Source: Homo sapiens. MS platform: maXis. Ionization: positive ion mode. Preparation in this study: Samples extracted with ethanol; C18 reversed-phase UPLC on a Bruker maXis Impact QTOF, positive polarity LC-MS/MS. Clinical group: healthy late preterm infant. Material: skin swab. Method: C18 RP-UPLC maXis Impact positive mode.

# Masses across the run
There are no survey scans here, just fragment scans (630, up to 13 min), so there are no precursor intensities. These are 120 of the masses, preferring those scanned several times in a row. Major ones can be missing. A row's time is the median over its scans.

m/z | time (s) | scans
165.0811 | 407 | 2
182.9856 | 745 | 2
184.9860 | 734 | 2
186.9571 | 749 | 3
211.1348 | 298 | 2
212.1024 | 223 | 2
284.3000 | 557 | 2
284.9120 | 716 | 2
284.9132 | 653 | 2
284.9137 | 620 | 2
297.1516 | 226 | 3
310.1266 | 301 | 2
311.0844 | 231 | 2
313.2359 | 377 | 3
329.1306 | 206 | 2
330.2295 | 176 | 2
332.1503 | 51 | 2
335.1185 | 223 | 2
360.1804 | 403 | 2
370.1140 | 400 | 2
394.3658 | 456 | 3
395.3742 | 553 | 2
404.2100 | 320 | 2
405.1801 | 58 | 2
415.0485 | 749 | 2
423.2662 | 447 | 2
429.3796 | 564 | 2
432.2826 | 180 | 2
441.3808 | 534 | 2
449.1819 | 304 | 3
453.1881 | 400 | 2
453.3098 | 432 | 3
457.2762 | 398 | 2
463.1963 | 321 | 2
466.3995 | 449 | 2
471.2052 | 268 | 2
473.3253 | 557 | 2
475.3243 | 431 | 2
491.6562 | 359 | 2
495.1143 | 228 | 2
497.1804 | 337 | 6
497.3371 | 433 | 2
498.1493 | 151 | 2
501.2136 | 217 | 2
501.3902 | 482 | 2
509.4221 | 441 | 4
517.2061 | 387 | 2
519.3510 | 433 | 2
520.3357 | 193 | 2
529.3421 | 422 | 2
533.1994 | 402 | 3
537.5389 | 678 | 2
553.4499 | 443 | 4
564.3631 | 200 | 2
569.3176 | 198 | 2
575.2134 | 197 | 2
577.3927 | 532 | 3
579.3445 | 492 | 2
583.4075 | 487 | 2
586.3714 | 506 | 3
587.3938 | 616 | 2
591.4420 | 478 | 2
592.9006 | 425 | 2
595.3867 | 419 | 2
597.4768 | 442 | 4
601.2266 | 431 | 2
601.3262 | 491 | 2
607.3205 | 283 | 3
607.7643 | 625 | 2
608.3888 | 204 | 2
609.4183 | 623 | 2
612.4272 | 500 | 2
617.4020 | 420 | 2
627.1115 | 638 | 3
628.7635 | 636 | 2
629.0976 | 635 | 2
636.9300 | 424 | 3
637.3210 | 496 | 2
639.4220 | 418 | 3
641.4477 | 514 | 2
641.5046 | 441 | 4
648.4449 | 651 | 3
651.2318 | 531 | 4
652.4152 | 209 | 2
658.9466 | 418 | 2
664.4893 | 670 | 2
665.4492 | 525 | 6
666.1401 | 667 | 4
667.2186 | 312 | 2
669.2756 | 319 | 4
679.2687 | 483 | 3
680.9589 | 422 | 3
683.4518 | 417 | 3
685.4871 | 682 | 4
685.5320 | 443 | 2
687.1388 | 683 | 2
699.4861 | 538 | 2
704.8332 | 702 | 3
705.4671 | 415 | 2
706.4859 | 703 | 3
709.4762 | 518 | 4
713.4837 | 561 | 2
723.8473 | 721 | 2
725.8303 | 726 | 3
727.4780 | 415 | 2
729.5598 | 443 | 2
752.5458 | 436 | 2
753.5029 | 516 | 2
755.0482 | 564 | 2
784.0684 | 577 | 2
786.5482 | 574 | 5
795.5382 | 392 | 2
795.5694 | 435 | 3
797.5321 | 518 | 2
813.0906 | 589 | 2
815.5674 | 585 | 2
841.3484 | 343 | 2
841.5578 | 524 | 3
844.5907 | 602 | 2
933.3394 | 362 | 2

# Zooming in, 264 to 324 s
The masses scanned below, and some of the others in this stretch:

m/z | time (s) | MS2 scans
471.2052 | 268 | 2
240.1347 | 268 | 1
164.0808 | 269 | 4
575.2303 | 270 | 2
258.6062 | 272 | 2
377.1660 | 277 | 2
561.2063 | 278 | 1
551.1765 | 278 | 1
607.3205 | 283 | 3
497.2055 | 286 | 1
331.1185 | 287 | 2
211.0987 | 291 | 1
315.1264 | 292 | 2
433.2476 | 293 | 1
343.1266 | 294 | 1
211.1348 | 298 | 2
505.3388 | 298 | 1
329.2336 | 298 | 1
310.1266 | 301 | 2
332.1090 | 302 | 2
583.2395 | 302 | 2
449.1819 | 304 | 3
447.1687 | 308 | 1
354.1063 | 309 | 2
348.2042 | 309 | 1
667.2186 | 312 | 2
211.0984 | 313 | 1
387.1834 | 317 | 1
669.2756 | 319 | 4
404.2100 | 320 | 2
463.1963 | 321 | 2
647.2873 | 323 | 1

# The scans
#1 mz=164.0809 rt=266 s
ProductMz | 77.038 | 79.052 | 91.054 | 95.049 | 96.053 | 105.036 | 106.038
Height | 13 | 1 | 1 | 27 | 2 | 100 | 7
Best ion formula, uncertain: C10H11O2+. The selected precursor is its M+1 isotope peak. (p = 0.88)

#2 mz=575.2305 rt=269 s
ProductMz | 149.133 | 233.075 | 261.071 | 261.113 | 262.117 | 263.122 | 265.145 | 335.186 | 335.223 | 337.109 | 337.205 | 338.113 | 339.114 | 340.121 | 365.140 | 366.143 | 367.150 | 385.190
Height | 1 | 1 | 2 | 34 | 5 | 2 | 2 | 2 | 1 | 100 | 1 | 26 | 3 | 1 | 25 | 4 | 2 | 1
C31H36NaO9+; most likely C31H36O9 as [M+Na]+. No structure assigned. A better scan would help confirm this. (p = 0.72)

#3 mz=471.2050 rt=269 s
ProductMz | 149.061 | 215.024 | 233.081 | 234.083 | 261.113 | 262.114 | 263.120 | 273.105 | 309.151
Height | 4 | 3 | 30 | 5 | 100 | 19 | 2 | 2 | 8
C24H32NaO8+; most likely C24H32O8 as [M+Na]+. No structure assigned. (p = 0.82).
Assigned peaks:
- 309.151: C20H21O3+
- 149.061: C9H9O2+

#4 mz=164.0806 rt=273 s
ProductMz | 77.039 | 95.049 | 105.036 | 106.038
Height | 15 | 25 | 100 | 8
Composition C10H11O2+; not identified further. The selected precursor is its M+1 isotope peak.

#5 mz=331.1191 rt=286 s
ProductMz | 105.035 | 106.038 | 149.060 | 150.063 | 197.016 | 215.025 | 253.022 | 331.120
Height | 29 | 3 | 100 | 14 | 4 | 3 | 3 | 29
C16H20NaO6+; most likely C16H20O6 as [M+Na]+. No structure assigned. (p = 0.84).
Assigned peaks:
- 331.120: precursor
- 149.060: C9H9O2+ (C7H11NaO4 lost)
- 105.035: C7H5O+
Ranked candidates for C16H20O6 [M+Na]+:
- 0.09 2-[2-(2-prop-2-enoyloxyethoxy)ethoxy]ethyl benzoate, C=CC(=O)OCCOCCOCCOC(=O)c1ccccc1
- 0.08 CCOC(=O)CC1(C2(c3ccccc3)OCCO2)OCCO1
- 0.83 not listed

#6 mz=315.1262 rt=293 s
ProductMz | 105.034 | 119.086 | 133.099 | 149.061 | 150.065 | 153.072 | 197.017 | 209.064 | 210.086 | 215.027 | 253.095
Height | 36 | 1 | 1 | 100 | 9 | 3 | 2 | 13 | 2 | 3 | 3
[M+H]+ of C18H18O5; probably Diethylene glycol dibenzoate, O=C(OCCOCCOC(=O)c1ccccc1)c1ccccc1 or a near isomer. (p = 0.88).
Assigned peaks:
- 149.061: C9H9O2+ (C9H10O3 lost)
- 105.034: C7H5O+
Ranked candidates for C18H18O5 [M+H]+:
- 0.48 Diethylene glycol dibenzoate, O=C(OCCOCCOC(=O)c1ccccc1)c1ccccc1
- 0.52 not listed

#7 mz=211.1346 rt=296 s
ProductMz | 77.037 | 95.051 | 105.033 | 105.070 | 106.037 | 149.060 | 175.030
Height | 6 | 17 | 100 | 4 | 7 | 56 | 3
Best ion formula, uncertain: C12H19O3+. A better scan would help confirm this. (p = 0.82).
Assigned peaks:
- 149.060: C9H9O2+
- 105.033: C7H5O+
- 95.051: C6H7O+ (C6H12O2 lost)

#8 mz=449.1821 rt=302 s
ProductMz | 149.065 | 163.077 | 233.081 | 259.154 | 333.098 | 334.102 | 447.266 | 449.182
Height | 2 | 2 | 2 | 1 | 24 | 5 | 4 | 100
Best ion formula, uncertain: C21H30NaO9+. A better scan would help confirm this. (p = 0.71).
Assigned peaks:
- 449.182: precursor
- 333.098: C15H18NaO7+ (C6H12O2 lost)
- 163.077: C10H11O2+

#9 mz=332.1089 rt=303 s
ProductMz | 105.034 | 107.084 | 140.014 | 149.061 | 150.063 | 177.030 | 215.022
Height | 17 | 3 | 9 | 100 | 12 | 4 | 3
Tentative formulas, best first: C12H18N3O8+ 0.21. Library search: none.

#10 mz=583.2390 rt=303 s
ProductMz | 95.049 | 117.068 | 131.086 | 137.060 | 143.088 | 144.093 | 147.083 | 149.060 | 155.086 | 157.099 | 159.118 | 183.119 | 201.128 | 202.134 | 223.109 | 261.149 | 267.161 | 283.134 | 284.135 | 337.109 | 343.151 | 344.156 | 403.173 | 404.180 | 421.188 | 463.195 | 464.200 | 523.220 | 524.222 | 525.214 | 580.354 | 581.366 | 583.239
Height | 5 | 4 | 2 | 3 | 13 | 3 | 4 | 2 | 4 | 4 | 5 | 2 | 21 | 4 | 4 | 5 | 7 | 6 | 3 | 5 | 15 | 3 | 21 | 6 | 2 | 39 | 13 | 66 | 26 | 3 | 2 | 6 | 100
C26H40NaO13+; most likely C26H40O13 as [M+Na]+. No structure assigned. (p = 0.72).
Assigned peaks:
- 583.239: precursor
- 403.173: C20H28NaO7+ (C6H12O6 lost)
- 343.151: C18H24NaO5+
- 337.109: C11H22NaO10+
- 267.161: C15H23O4+
- 223.109: C14H16NaO+
- 201.128: C14H17O+
- 159.118: C12H15+
- 155.086: C12H11+
- 95.049: C6H7O+

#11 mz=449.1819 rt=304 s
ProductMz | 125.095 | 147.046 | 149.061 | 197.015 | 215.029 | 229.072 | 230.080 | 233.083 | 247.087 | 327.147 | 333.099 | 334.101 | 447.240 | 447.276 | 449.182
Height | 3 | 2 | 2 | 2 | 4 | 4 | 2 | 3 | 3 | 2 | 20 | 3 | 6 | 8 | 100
Best ion formula, uncertain: C21H30NaO9+. A better scan would help confirm this. (p = 0.84).
Assigned peaks:
- 449.182: precursor
- 333.099: C15H18NaO7+ (C6H12O2 lost)
- 327.147: C16H23O7+ (C5H7NaO2 lost)
- 233.083: C13H13O4+
- 229.072: C10H13O6+
- 215.029: C10H8NaO4+
- 149.061: C9H9O2+

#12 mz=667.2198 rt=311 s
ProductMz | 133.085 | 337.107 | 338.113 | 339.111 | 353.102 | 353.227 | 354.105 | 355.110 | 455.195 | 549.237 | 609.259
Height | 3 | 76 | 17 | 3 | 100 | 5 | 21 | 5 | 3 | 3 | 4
Tentative formulas, best first: C31H39O16+ 0.33; C29H40NaO16+ 0.16. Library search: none.

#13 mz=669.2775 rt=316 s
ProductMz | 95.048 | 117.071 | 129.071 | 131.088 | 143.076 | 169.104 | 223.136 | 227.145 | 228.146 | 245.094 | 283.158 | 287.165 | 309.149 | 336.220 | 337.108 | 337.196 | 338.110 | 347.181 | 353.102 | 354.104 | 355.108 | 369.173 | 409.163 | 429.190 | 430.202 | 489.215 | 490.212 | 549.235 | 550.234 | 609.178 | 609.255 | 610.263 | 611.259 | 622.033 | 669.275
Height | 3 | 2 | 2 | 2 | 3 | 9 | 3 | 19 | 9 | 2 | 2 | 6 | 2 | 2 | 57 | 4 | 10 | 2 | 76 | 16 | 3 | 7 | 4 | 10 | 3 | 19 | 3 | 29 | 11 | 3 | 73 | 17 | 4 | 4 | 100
Best ion formula, uncertain: C30H46NaO15+. (p = 0.69).
Assigned peaks:
- 669.275: precursor
- 429.190: C22H30NaO7+
- 369.173: C15H29O10+
- 227.145: C16H19O+

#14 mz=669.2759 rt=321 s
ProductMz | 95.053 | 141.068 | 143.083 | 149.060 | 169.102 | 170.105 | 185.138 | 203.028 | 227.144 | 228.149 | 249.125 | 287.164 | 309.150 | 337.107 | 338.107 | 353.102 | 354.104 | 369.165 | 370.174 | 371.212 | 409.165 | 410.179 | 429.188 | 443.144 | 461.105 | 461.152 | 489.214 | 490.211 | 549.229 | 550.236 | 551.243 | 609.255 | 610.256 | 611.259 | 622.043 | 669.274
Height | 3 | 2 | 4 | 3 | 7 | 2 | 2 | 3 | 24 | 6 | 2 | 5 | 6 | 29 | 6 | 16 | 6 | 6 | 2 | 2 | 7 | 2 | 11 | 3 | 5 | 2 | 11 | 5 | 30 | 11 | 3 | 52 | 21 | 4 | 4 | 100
Best ion formula, uncertain: C30H46NaO15+. (p = 0.69).
Assigned peaks:
- 669.274: precursor
- 489.214: C24H34NaO9+ (C6H12O6 lost)
- 443.144: C16H27O14+
- 429.188: C22H30NaO7+
- 409.165: C15H30NaO11+
- 369.165: C20H26NaO5+
- 169.102: C13H13+
- 149.060: C9H9O2+

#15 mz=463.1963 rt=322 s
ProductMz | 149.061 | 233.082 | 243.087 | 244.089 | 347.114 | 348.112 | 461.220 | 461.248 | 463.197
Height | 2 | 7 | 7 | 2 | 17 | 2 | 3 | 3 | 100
Best ion formula, uncertain: C22H32NaO9+. A better scan would help confirm this. (p = 0.76).
Assigned peaks:
- 463.197: precursor
- 347.114: C16H20NaO7+ (C6H12O2 lost)
- 233.082: C13H13O4+
- 149.061: C9H9O2+

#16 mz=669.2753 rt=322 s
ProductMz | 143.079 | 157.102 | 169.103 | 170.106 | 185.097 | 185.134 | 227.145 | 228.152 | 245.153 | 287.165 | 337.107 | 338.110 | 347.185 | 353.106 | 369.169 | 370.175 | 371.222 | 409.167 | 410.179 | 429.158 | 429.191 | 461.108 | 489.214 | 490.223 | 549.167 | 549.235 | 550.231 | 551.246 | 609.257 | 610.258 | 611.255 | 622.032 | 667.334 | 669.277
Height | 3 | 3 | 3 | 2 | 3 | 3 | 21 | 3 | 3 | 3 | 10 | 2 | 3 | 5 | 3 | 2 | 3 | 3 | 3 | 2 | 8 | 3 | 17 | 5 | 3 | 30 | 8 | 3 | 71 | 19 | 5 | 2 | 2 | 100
Best ion formula, uncertain: C30H46NaO15+. (p = 0.69).
Assigned peaks:
- 669.277: precursor
- 489.214: C24H34NaO9+ (C6H12O6 lost)
- 429.191: C22H30NaO7+
- 369.169: C20H26NaO5+
- 227.145: C16H19O+
- 185.134: C14H17+
- 169.103: C13H13+

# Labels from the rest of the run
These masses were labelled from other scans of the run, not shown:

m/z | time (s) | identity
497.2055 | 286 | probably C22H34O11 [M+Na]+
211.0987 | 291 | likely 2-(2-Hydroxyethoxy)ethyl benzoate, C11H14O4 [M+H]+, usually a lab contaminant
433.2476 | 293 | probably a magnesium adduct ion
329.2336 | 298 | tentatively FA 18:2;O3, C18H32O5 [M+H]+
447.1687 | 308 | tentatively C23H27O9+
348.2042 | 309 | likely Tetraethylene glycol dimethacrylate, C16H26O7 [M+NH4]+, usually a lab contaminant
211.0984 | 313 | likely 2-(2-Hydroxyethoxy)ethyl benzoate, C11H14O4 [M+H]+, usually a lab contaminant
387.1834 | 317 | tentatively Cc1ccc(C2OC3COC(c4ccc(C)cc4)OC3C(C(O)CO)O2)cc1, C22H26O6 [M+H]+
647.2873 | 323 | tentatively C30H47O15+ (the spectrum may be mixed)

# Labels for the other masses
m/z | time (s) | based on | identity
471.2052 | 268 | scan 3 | probably C24H32O8 [M+Na]+
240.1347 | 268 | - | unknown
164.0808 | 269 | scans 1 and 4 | perhaps an isotope peak of C10H11O2+
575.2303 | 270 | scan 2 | probably C31H36O9 [M+Na]+
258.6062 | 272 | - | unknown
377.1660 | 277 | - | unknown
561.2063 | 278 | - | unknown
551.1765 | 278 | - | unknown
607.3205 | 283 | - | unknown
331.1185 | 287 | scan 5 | probably C16H20O6 [M+Na]+
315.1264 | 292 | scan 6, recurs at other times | likely Diethylene glycol dibenzoate or an isomer, C18H18O5 [M+H]+, usually a lab contaminant (perhaps background, or a peak's tail)
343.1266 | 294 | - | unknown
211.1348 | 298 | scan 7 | tentatively C12H19O3+
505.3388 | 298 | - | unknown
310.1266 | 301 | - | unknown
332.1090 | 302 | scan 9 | unknown
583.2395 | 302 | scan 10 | probably C26H40O13 [M+Na]+
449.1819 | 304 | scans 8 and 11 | tentatively C21H30NaO9+
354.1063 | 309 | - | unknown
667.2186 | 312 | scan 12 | unknown
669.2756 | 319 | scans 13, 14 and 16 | tentatively C30H46NaO15+
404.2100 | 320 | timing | probably [M+NH4]+ of the molecule that gives 387.1834 (C22H26O6)
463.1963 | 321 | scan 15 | tentatively C22H32NaO9+

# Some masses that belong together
- At 317 s, 2 masses probably come from one molecule, tentatively Cc1ccc(C2OC3COC(c4ccc(C)cc4)OC3C(C(O)CO)O2)cc1 (C22H26O6): 387.1834 [M+H]+ and 404.2100 [M+NH4]+.